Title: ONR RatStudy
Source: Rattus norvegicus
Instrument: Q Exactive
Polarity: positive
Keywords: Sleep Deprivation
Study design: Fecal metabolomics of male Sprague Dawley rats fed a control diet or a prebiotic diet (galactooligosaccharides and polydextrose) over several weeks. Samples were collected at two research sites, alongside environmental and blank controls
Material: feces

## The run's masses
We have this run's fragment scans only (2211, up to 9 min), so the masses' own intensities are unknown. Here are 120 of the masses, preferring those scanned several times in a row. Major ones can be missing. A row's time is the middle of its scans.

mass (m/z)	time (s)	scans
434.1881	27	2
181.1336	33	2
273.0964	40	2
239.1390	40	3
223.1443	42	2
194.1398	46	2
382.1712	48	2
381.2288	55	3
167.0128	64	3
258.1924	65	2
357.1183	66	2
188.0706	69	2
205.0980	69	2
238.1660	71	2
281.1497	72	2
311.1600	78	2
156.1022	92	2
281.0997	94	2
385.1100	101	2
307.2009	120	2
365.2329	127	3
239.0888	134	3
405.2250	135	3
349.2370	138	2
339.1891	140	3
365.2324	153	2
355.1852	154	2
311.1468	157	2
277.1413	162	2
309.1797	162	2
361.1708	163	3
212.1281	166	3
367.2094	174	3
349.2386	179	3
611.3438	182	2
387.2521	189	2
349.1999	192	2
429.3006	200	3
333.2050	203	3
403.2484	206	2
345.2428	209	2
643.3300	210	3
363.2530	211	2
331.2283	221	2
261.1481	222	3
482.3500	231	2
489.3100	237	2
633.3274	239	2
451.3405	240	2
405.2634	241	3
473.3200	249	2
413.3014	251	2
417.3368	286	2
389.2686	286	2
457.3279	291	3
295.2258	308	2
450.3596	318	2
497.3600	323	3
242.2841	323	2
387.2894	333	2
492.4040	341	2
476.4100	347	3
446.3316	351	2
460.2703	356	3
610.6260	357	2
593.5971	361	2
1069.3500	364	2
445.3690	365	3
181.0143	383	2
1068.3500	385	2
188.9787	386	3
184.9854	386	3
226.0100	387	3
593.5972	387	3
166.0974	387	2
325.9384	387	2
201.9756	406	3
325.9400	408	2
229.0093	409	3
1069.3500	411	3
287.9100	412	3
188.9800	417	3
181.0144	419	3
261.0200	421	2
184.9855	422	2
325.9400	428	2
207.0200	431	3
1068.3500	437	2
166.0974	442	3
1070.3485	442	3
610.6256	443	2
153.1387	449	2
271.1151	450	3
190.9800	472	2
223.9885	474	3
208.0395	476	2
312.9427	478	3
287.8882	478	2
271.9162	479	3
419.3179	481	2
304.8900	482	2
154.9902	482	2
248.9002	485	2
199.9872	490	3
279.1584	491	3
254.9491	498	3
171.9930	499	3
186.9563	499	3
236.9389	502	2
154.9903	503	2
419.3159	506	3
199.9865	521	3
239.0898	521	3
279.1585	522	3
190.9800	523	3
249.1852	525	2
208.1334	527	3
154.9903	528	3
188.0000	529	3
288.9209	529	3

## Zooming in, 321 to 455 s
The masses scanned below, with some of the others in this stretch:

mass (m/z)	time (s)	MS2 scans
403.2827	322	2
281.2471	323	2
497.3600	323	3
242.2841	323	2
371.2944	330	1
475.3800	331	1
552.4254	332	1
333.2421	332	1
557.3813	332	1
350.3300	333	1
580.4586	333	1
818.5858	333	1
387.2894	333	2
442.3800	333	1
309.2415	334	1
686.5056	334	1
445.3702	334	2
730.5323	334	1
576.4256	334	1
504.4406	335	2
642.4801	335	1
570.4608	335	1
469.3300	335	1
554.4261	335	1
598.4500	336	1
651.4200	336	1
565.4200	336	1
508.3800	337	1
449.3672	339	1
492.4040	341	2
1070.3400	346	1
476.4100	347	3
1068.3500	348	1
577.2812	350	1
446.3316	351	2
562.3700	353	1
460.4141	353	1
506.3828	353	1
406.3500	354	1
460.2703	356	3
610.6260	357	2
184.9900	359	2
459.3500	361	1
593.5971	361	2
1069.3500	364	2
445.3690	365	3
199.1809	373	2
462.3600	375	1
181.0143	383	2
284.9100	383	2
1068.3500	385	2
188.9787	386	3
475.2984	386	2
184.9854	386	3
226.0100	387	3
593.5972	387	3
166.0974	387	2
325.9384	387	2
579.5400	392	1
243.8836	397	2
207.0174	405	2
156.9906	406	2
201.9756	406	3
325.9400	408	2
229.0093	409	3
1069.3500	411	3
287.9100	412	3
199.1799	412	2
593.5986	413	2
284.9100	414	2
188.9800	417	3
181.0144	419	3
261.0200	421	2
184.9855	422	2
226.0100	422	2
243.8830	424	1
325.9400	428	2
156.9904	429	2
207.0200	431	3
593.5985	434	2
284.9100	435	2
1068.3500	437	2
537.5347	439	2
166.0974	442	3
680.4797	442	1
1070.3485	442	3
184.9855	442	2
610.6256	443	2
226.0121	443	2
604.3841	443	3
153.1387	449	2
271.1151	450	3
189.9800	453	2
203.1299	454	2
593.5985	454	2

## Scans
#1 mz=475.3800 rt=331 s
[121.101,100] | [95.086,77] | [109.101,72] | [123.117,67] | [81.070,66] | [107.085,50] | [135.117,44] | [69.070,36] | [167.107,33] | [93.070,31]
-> C30H51O4+; most likely C30H50O4 as [M+H]+. No structure assigned. Class: Prenol lipids.
Fragment ions: 69.070 C5H9+; 81.070 C6H9+; 93.070 C7H9+; 95.086 C7H11+; 107.085 C8H11+; 109.101 C8H13+; 123.117 C9H15+; 135.117 C10H15+; 167.107 C10H15O2+

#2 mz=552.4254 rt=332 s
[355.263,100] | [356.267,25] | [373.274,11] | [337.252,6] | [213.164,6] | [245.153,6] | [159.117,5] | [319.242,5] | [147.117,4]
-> Ion formula C32H58NO6+; adduct and structure open. Some main peaks are unassigned, so the spectrum may be mixed.

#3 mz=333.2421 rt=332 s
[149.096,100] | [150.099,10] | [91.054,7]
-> C21H33O3+; most likely C21H32O3 as [M+H]+. No structure assigned. This ion alone may not settle the call.
Fragment ions: 91.054 C7H7+; 149.096 C10H13O+

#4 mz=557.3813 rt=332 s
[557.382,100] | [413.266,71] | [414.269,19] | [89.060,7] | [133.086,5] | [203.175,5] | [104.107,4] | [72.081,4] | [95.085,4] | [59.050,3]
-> Tentatively CCCCCCCC(=O)OC1CCC2(C)C(C1)CC(O)C1C2CC(O)C2(C)C(C(C)CCC(=O)O)CCC12 or a related isomer (C32H54O6, [M+Na]+).
Candidates for C32H54O6 [M+Na]+, with the chance of each: CCCCCCCC(=O)OC1CCC2(C)C(C1)CC(O)C1C2CC(O)C2(C)C(C(C)CCC(=O)O)CCC12 42%; CCCCCCOC(=O)CCCC(C)(C)c1cc(O)c(C(C)(C)CCCC(=O)OCCCCCC)cc1O 5%; none of these 53%
Fragment ions: 59.050 C3H7O+; 95.085 C7H11+; 413.266 C24H38NaO4+; 557.382 C32H54NaO6+ (precursor)

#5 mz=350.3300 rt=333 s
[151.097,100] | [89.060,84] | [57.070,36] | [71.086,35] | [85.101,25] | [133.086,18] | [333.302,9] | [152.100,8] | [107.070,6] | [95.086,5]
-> Small ions: 107.070 C4H11O3+, 95.086 C7H11+, 89.060 C4H9O2+, 85.101 C6H13+, 71.086 C5H11+, 57.070 C4H9+. Often a marker: 89.060 (polyethylene glycol unit); isomers are possible.

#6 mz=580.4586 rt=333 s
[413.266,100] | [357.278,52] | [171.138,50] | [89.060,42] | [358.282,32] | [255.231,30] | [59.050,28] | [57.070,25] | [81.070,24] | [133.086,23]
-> Best ion formula, uncertain: C34H62NO6+.
Candidates for C34H58O6 [M+NH4]+, with the chance of each: CCCCCCCCCC(=O)OC1CCC2(C)C(C1)CC(O)C1C2CC(O)C2(C)C(C(C)CCC(=O)O)CCC12 4%; CCC(C)C(=O)OC1CCC2(C)C(C1)CC(O)C1C2CCC2(C)C(C(C)CCC(=O)OC(C)(C)COC)CCC12 4%; CCOC(C)OC(=O)CCC(C)C1CCC2C3C(O)CC4CC(OC(=O)C(C)(C)CC)CCC4(C)C3CCC12C 3%; CC(CCC(=O)O)C1CCC2C3C(O)CC4CC(OC(=O)CCCCCCCCCO)CCC4(C)C3CCC12C (in silico) 3%; none of these 86%
Fragment ions: 57.070 C4H9+; 59.050 C3H7O+; 81.070 C6H9+; 171.138 C10H19O2+; 255.231 C16H31O2+

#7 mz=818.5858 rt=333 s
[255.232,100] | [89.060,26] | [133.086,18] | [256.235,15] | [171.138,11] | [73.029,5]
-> Likely CCCCCCCCCCCCCC(=O)OCCOCCOCCOCCOCCOCCOCCOCCOCCOCCOCCOCCOCCO or a close isomer (C40H80O15, [M+NH4]+). Class: Fatty Acyls.
Fragment ions: 73.029 C3H5O2+; 89.060 C4H9O2+; 133.086 C6H13O3+; 171.138 C10H19O2+; 255.232 C16H31O2+

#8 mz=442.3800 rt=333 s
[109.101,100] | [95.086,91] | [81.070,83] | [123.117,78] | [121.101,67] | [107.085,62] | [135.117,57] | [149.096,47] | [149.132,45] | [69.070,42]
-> Candidate ion formulas, none certain: C26H53NO2P+, score 0.20. Small ions: 149.132 C11H17+, 149.096 C10H13O+, 135.117 C10H15+, 123.117 C9H15+, 109.101 C8H13+, 107.085 C8H11+, 95.086 C7H11+, 81.070 C6H9+, 69.070 C5H9+.

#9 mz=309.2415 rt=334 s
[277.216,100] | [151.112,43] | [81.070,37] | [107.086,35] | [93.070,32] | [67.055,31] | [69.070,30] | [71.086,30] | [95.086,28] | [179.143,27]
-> Probably FA 18:3;O methyl ester, C19H32O3, as [M+H]+.
Fragment ions: 67.055 C5H7+; 69.070 C5H9+; 71.086 C5H11+; 81.070 C6H9+; 93.070 C7H9+; 95.086 C7H11+; 107.086 C8H11+; 151.112 C10H15O+; 179.143 C12H19O+; 277.216 C18H29O2+ (loss of CH4O)

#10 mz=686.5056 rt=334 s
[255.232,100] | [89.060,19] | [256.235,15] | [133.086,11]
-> Tentatively CCCCCCCCCCCCCC(=O)OCCOCCOCCOCCOCCOCCOCCOCCOCCOCCO or a related isomer (C34H68O12, [M+NH4]+). Class: Fatty Acyls.
Fragment ions: 89.060 C4H9O2+; 133.086 C6H13O3+; 255.232 C16H31O2+

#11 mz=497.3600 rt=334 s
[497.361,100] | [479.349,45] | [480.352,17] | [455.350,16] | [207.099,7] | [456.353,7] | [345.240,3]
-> C30H50NaO4+; most likely C30H50O4 as [M+Na]+. No structure assigned. This scan alone may not settle the call.
Candidates for C30H50O4 [M+Na]+, with the chance of each: CC(C)=CCCC(C)=CC(O)CC(C)=CCCC1(C)C(CCCO)C(=C(C)C=O)CCC1(C)O 14%; Isoiridogermanal, CC(C)=CCCC(C)=CCC(O)C(C)=CCCC1(C)C(CCCO)C(=C(C)C=O)CCC1(C)O 7%; none of these 79%
Fragment ions: 207.099 C10H16NaO3+; 345.240 C20H34NaO3+; 455.350 C28H48NaO3+ (loss of C2H2O); 479.349 C30H48NaO3+ (loss of H2O); 497.361 C30H50NaO4+ (precursor)

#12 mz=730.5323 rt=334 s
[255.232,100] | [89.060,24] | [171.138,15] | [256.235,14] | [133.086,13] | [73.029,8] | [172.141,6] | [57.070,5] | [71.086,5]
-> Likely CCCCCCCCCCCCCC(=O)OCCOCCOCCOCCOCCOCCOCCOCCOCCOCCOCCO or a close isomer (C36H72O13, [M+NH4]+). Class: Fatty Acyls.
Fragment ions: 57.070 C4H9+; 71.086 C5H11+; 73.029 C3H5O2+; 89.060 C4H9O2+; 133.086 C6H13O3+; 171.138 C10H19O2+; 255.232 C16H31O2+

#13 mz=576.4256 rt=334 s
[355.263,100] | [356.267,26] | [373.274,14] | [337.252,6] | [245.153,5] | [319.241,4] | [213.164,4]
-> Best ion formula, uncertain: C34H58NO6+.
Fragment ions: 213.164 C16H21+; 245.153 C16H21O2+; 355.263 C24H35O2+; 373.274 C24H37O3+

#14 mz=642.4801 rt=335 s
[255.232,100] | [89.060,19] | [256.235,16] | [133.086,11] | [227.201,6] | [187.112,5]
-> Tentatively CCCCCCCCCCCCCC(=O)OCCOCCOCCOCCOCCOCCOCCOCCOCCO or a related isomer (C32H64O11, [M+NH4]+). Class: Fatty Acyls.
Fragment ions: 89.060 C4H9O2+; 133.086 C6H13O3+; 187.112 C13H15O+; 227.201 C14H27O2+; 255.232 C16H31O2+

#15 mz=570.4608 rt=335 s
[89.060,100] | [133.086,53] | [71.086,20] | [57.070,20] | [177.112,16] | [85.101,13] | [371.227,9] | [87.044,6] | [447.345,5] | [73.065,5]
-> Tentatively CCCCCCCCCCCCCOCCOCCOCCOCCOCCOCCOCCOCCO or a related isomer (C29H60O9, [M+NH4]+).
Candidates for C29H60O9 [M+NH4]+, with the chance of each: CCCCCCCCCCCCCOCCOCCOCCOCCOCCOCCOCCOCCO 41%; CC(C)CCCCCCCCCCOCCOCCOCCOCCOCCOCCOCCOCCO 10%; none of these 49%
Fragment ions: 57.070 C4H9+; 71.086 C5H11+; 73.065 C4H9O+; 85.101 C6H13+; 87.044 C4H7O2+; 89.060 C4H9O2+; 133.086 C6H13O3+; 177.112 C8H17O4+; 371.227 C16H35O9+

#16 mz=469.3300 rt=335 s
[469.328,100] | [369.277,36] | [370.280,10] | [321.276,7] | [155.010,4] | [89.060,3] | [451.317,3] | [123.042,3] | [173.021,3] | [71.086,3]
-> Best ion formula, uncertain: C28H46NaO4+. This scan alone may not settle the call.
Fragment ions: 71.086 C5H11+; 123.042 C5H8NaO2+; 173.021 C8H6NaO3+; 321.276 C19H38NaO2+; 369.277 C23H38NaO2+; 451.317 C28H44NaO3+ (loss of H2O); 469.328 C28H46NaO4+ (precursor)

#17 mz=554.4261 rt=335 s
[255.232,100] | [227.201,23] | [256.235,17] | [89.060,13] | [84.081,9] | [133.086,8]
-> Tentatively CCCCCCCCCCCCCC(=O)OCCOCCOCCOCCOCCOCCOCCO or a related isomer (C28H56O9, [M+NH4]+).
Fragment ions: 89.060 C4H9O2+; 133.086 C6H13O3+; 227.201 C14H27O2+; 255.232 C16H31O2+

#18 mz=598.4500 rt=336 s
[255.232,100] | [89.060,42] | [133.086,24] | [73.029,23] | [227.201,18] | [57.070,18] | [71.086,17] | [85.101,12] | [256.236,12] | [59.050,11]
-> Best ion formula, uncertain: C30H64NO10+.
Fragment ions: 57.070 C4H9+; 59.050 C3H7O+; 71.086 C5H11+; 73.029 C3H5O2+; 85.101 C6H13+; 89.060 C4H9O2+; 133.086 C6H13O3+; 227.201 C14H27O2+; 255.232 C16H31O2+

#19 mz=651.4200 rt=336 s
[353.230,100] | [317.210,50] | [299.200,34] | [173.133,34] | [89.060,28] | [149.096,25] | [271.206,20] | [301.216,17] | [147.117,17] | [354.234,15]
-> Small ions: 173.133 C13H17+, 149.096 C10H13O+, 147.117 C11H15+, 89.060 C4H9O2+. Often a marker: 89.060 (polyethylene glycol unit); isomers are possible.

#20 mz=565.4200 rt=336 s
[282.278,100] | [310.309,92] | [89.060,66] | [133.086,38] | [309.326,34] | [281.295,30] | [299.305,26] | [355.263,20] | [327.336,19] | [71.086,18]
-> Small ions: 89.060 C4H9O2+, 71.086 C5H11+. Often a marker: 89.060 (polyethylene glycol unit); isomers are possible.

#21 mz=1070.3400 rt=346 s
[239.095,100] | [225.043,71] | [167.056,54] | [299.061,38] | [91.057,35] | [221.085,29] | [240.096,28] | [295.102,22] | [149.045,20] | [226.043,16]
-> Reads as siloxane background ion.

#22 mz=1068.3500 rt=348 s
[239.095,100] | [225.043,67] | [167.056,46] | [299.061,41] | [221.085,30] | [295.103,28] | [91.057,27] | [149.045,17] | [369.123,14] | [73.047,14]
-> Reads as siloxane background ion.

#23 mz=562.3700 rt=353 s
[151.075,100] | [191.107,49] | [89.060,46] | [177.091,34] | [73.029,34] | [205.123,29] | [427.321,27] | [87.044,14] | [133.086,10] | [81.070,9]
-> Small ions: 89.060 C4H9O2+, 87.044 C4H7O2+, 81.070 C6H9+, 73.029 C3H5O2+. Often a marker: 89.060 (polyethylene glycol unit); isomers are possible.

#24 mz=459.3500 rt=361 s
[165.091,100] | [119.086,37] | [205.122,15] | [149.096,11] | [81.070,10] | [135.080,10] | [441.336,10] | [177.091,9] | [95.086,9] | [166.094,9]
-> C29H47O4+; most likely C29H46O4 as [M+H]+. No structure assigned. Class: Prenol lipids.
Candidates for C29H46O4 [M+H]+, with the chance of each: CC(=CCCC(C)CCCC(C)CCCC1(C)CCc2c(C)c(O)c(C)c(C)c2O1)C(=O)O (in silico) 13%; Cc1c(C)c2c(c(C=O)c1O)CCC(C)(C(=O)CCC(C)CCCC(C)CCCC(C)C)O2 4%; none of these 83%
Fragment ions: 81.070 C6H9+; 95.086 C7H11+; 119.086 C9H11+; 135.080 C9H11O+; 149.096 C10H13O+; 165.091 C10H13O2+; 177.091 C11H13O2+; 205.122 C13H17O2+; 441.336 C29H45O3+ (loss of H2O)

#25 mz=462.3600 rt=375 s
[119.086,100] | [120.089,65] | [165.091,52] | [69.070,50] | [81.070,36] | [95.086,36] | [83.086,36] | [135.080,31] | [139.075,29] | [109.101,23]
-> Small ions: 119.086 C9H11+, 109.101 C8H13+, 95.086 C7H11+, 83.086 C6H11+, 81.070 C6H9+, 69.070 C5H9+.

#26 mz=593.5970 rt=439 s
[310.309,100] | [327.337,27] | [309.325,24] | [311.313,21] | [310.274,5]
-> Likely CCCCCCCCCCCCCCCCCC(=O)NCCNC(=O)CCCCCCCCCCCCCCCCC or a close isomer (C38H76N2O2, [M+H]+). Class: Fatty Acyls.
Fragment ions: 310.274 C19H36NO2+; 310.309 C20H40NO+; 327.337 C20H43N2O+

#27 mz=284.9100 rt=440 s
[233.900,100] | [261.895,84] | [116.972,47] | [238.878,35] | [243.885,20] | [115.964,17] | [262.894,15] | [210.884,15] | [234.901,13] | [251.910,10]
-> Reads as inorganic or metal-containing ion.

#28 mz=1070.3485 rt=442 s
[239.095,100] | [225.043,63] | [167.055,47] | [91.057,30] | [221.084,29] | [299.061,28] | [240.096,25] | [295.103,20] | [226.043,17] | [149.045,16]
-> Reads as siloxane background ion.

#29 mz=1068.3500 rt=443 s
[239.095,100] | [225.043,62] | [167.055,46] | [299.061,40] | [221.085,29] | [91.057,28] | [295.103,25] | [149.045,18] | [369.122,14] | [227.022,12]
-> Reads as siloxane background ion.

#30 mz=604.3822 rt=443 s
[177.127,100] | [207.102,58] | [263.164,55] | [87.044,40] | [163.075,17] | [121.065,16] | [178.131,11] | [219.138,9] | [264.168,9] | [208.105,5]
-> [M+NH4]+ of C34H50O8, probably Cc1cc(CCC(=O)OCCOCCOCCOC(=O)CCc2cc(C)c(O)c(C(C)(C)C)c2)cc(C(C)(C)C)c1O. Class: Benzene and substituted derivatives.
Candidates for C34H50O8 [M+NH4]+, with the chance of each: Cc1cc(CCC(=O)OCCOCCOCCOC(=O)CCc2cc(C)c(O)c(C(C)(C)C)c2)cc(C(C)(C)C)c1O 85%; none of these 15%
Fragment ions: 87.044 C4H7O2+; 121.065 C8H9O+; 163.075 C10H11O2+; 177.127 C12H17O+; 207.102 C12H15O3+; 219.138 C14H19O2+; 263.164 C16H23O3+

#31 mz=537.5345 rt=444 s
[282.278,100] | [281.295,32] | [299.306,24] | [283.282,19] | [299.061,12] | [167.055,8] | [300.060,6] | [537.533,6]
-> Tentatively N-[2-(hexadecanoylamino)ethyl]hexadecanamide, CCCCCCCCCCCCCCCC(=O)NCCNC(=O)CCCCCCCCCCCCCCC or a related isomer (C34H68N2O2, [M+H]+). Class: Fatty Acyls. This scan alone may not settle the call.
Fragment ions: 281.295 C18H37N2+; 282.278 C18H36NO+; 299.306 C18H39N2O+; 537.533 C34H69N2O2+ (precursor)

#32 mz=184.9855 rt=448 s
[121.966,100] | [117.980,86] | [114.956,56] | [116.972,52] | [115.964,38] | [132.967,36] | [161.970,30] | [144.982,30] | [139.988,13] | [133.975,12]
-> Reads as inorganic or metal-containing ion.

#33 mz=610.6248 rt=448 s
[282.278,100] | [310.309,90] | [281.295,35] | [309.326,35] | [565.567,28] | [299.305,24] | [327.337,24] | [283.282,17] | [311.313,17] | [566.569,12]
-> Ion formula C38H80N3O2+; adduct and structure open. This ion alone may not settle the call.
Fragment ions: 281.295 C18H37N2+; 282.278 C18H36NO+; 299.305 C18H39N2O+; 309.326 C20H41N2+; 310.309 C20H40NO+; 327.337 C20H43N2O+; 565.567 C36H73N2O2+ (loss of C2H7N)

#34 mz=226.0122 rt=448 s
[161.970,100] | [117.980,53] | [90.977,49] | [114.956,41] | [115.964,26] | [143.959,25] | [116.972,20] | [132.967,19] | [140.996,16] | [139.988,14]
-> Reads as inorganic or metal-containing ion.

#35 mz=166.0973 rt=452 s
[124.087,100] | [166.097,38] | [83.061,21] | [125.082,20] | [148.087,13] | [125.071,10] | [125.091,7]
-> Ion formula C8H12N3O+; adduct and structure open.
Fragment ions: 83.061 C4H7N2+ (loss of C4H5NO); 124.087 C6H10N3+ (loss of C2H2O); 125.071 C6H9N2O+ (loss of C2H3N); 148.087 C8H10N3+ (loss of H2O); 166.097 C8H12N3O+ (precursor)

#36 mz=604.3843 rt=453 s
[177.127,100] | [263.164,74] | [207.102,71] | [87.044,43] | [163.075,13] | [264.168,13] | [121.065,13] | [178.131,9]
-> [M+NH4]+ of C34H50O8, probably Cc1cc(CCC(=O)OCCOCCOCCOC(=O)CCc2cc(C)c(O)c(C(C)(C)C)c2)cc(C(C)(C)C)c1O. Class: Benzene and substituted derivatives.
Candidates for C34H50O8 [M+NH4]+, with the chance of each: Cc1cc(CCC(=O)OCCOCCOCCOC(=O)CCc2cc(C)c(O)c(C(C)(C)C)c2)cc(C(C)(C)C)c1O 85%; none of these 15%
Fragment ions: 87.044 C4H7O2+; 121.065 C8H9O+; 163.075 C10H11O2+; 177.127 C12H17O+; 207.102 C12H15O3+; 263.164 C16H23O3+

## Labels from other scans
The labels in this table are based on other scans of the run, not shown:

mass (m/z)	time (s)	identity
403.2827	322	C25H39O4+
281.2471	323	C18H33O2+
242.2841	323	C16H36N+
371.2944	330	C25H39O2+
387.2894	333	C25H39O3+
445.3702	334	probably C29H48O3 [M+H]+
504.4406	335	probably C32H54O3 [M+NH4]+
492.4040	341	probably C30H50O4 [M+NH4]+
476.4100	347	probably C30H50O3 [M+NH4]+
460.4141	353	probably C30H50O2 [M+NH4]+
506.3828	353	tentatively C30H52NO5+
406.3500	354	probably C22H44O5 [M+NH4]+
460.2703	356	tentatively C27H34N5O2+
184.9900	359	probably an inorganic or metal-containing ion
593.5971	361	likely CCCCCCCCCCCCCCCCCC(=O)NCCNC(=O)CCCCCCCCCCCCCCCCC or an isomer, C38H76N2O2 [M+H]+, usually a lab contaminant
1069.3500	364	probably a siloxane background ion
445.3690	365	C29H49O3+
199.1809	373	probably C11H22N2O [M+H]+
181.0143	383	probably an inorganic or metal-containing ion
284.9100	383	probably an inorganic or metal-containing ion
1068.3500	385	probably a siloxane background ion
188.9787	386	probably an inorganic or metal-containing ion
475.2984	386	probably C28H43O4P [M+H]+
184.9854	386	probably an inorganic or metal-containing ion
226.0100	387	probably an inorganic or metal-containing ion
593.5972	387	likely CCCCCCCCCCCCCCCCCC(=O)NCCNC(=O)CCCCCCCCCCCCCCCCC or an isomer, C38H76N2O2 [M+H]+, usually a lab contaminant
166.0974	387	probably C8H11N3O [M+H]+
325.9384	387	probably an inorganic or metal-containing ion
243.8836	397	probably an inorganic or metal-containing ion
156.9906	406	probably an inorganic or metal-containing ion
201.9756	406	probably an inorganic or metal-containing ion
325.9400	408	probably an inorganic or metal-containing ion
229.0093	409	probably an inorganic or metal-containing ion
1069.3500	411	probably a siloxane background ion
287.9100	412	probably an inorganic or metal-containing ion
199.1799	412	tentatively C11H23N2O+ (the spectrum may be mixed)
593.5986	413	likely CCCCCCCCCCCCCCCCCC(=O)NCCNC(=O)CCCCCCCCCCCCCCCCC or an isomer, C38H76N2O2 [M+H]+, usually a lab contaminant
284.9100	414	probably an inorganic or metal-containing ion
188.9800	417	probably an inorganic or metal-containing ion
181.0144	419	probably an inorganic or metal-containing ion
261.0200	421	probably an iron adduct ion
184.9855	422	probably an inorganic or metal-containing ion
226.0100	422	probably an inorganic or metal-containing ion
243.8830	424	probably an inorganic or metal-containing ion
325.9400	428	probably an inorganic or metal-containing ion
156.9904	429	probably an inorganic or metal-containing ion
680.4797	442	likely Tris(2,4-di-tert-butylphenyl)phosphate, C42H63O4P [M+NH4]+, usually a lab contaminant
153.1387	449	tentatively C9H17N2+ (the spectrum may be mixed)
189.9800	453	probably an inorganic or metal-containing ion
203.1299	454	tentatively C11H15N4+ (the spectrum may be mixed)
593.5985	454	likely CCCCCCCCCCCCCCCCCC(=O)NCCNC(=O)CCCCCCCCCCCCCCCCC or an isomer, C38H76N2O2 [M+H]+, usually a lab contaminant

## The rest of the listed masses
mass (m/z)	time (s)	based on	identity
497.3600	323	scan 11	probably C30H50O4 [M+Na]+
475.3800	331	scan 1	probably C30H50O4 [M+H]+
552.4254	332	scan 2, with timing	probably [M+NH4]+ of the molecule that gives 557.3813 (C32H54O6)
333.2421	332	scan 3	probably C21H32O3 [M+H]+
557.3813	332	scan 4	tentatively CCCCCCCC(=O)OC1CCC2(C)C(C1)CC(O)C1C2CC(O)C2(C)C(C(C)CCC(=O)O)CCC12 or an isomer, C32H54O6 [M+Na]+
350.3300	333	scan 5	no label
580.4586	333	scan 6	tentatively C34H62NO6+
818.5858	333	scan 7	likely CCCCCCCCCCCCCC(=O)OCCOCCOCCOCCOCCOCCOCCOCCOCCOCCOCCOCCOCCO or an isomer, C40H80O15 [M+NH4]+, usually a lab contaminant
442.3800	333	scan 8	no label
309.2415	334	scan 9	likely FA 18:3;O methyl ester, C19H32O3 [M+H]+
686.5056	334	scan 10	tentatively CCCCCCCCCCCCCC(=O)OCCOCCOCCOCCOCCOCCOCCOCCOCCOCCO or an isomer, C34H68O12 [M+NH4]+, usually a lab contaminant
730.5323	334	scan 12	likely CCCCCCCCCCCCCC(=O)OCCOCCOCCOCCOCCOCCOCCOCCOCCOCCOCCO or an isomer, C36H72O13 [M+NH4]+, usually a lab contaminant
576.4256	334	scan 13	tentatively C34H58NO6+
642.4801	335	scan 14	tentatively CCCCCCCCCCCCCC(=O)OCCOCCOCCOCCOCCOCCOCCOCCOCCO or an isomer, C32H64O11 [M+NH4]+, usually a lab contaminant
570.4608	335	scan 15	tentatively CCCCCCCCCCCCCOCCOCCOCCOCCOCCOCCOCCOCCO or an isomer, C29H60O9 [M+NH4]+, usually a lab contaminant
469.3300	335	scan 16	tentatively C28H46NaO4+
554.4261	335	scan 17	tentatively CCCCCCCCCCCCCC(=O)OCCOCCOCCOCCOCCOCCOCCO or an isomer, C28H56O9 [M+NH4]+, usually a lab contaminant
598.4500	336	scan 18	tentatively C30H64NO10+
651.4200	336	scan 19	no label
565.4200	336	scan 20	no label
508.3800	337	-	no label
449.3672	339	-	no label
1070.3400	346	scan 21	probably a siloxane background ion
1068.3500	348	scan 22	probably a siloxane background ion
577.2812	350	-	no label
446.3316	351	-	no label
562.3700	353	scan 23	no label
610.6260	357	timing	probably [M+NH4]+ of the molecule that gives 593.5971 (C38H76N2O2), usually a lab contaminant
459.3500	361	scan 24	probably C29H46O4 [M+H]+
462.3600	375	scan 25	no label
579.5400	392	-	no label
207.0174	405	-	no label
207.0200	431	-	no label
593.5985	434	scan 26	likely CCCCCCCCCCCCCCCCCC(=O)NCCNC(=O)CCCCCCCCCCCCCCCCC or an isomer, C38H76N2O2 [M+H]+, usually a lab contaminant
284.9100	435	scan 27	probably an inorganic or metal-containing ion
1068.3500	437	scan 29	probably a siloxane background ion
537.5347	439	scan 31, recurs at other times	tentatively N-[2-(hexadecanoylamino)ethyl]hexadecanamide or an isomer, C34H68N2O2 [M+H]+, usually a lab contaminant (perhaps background, or a peak's tail)
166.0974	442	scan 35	C8H12N3O+
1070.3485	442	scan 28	probably a siloxane background ion
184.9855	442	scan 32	probably an inorganic or metal-containing ion
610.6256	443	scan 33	probably C38H80N3O2+
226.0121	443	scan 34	probably an inorganic or metal-containing ion
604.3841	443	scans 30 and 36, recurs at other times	likely Cc1cc(CCC(=O)OCCOCCOCCOC(=O)CCc2cc(C)c(O)c(C(C)(C)C)c2)cc(C(C)(C)C)c1O, C34H50O8 [M+NH4]+, usually a lab contaminant (perhaps background, or a peak's tail)
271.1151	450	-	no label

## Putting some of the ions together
- At 332 s, 2 masses probably come from one molecule, tentatively CCCCCCCC(=O)OC1CCC2(C)C(C1)CC(O)C1C2CC(O)C2(C)C(C(C)CCC(=O)O)CCC12 or an isomer (C32H54O6): 557.3813 [M+Na]+ and 552.4254 [M+NH4]+.
- At 361 s, 2 masses probably come from one molecule, likely CCCCCCCCCCCCCCCCCC(=O)NCCNC(=O)CCCCCCCCCCCCCCCCC or an isomer (C38H76N2O2), usually a lab contaminant: 593.5971 [M+H]+ and 610.6260 [M+NH4]+.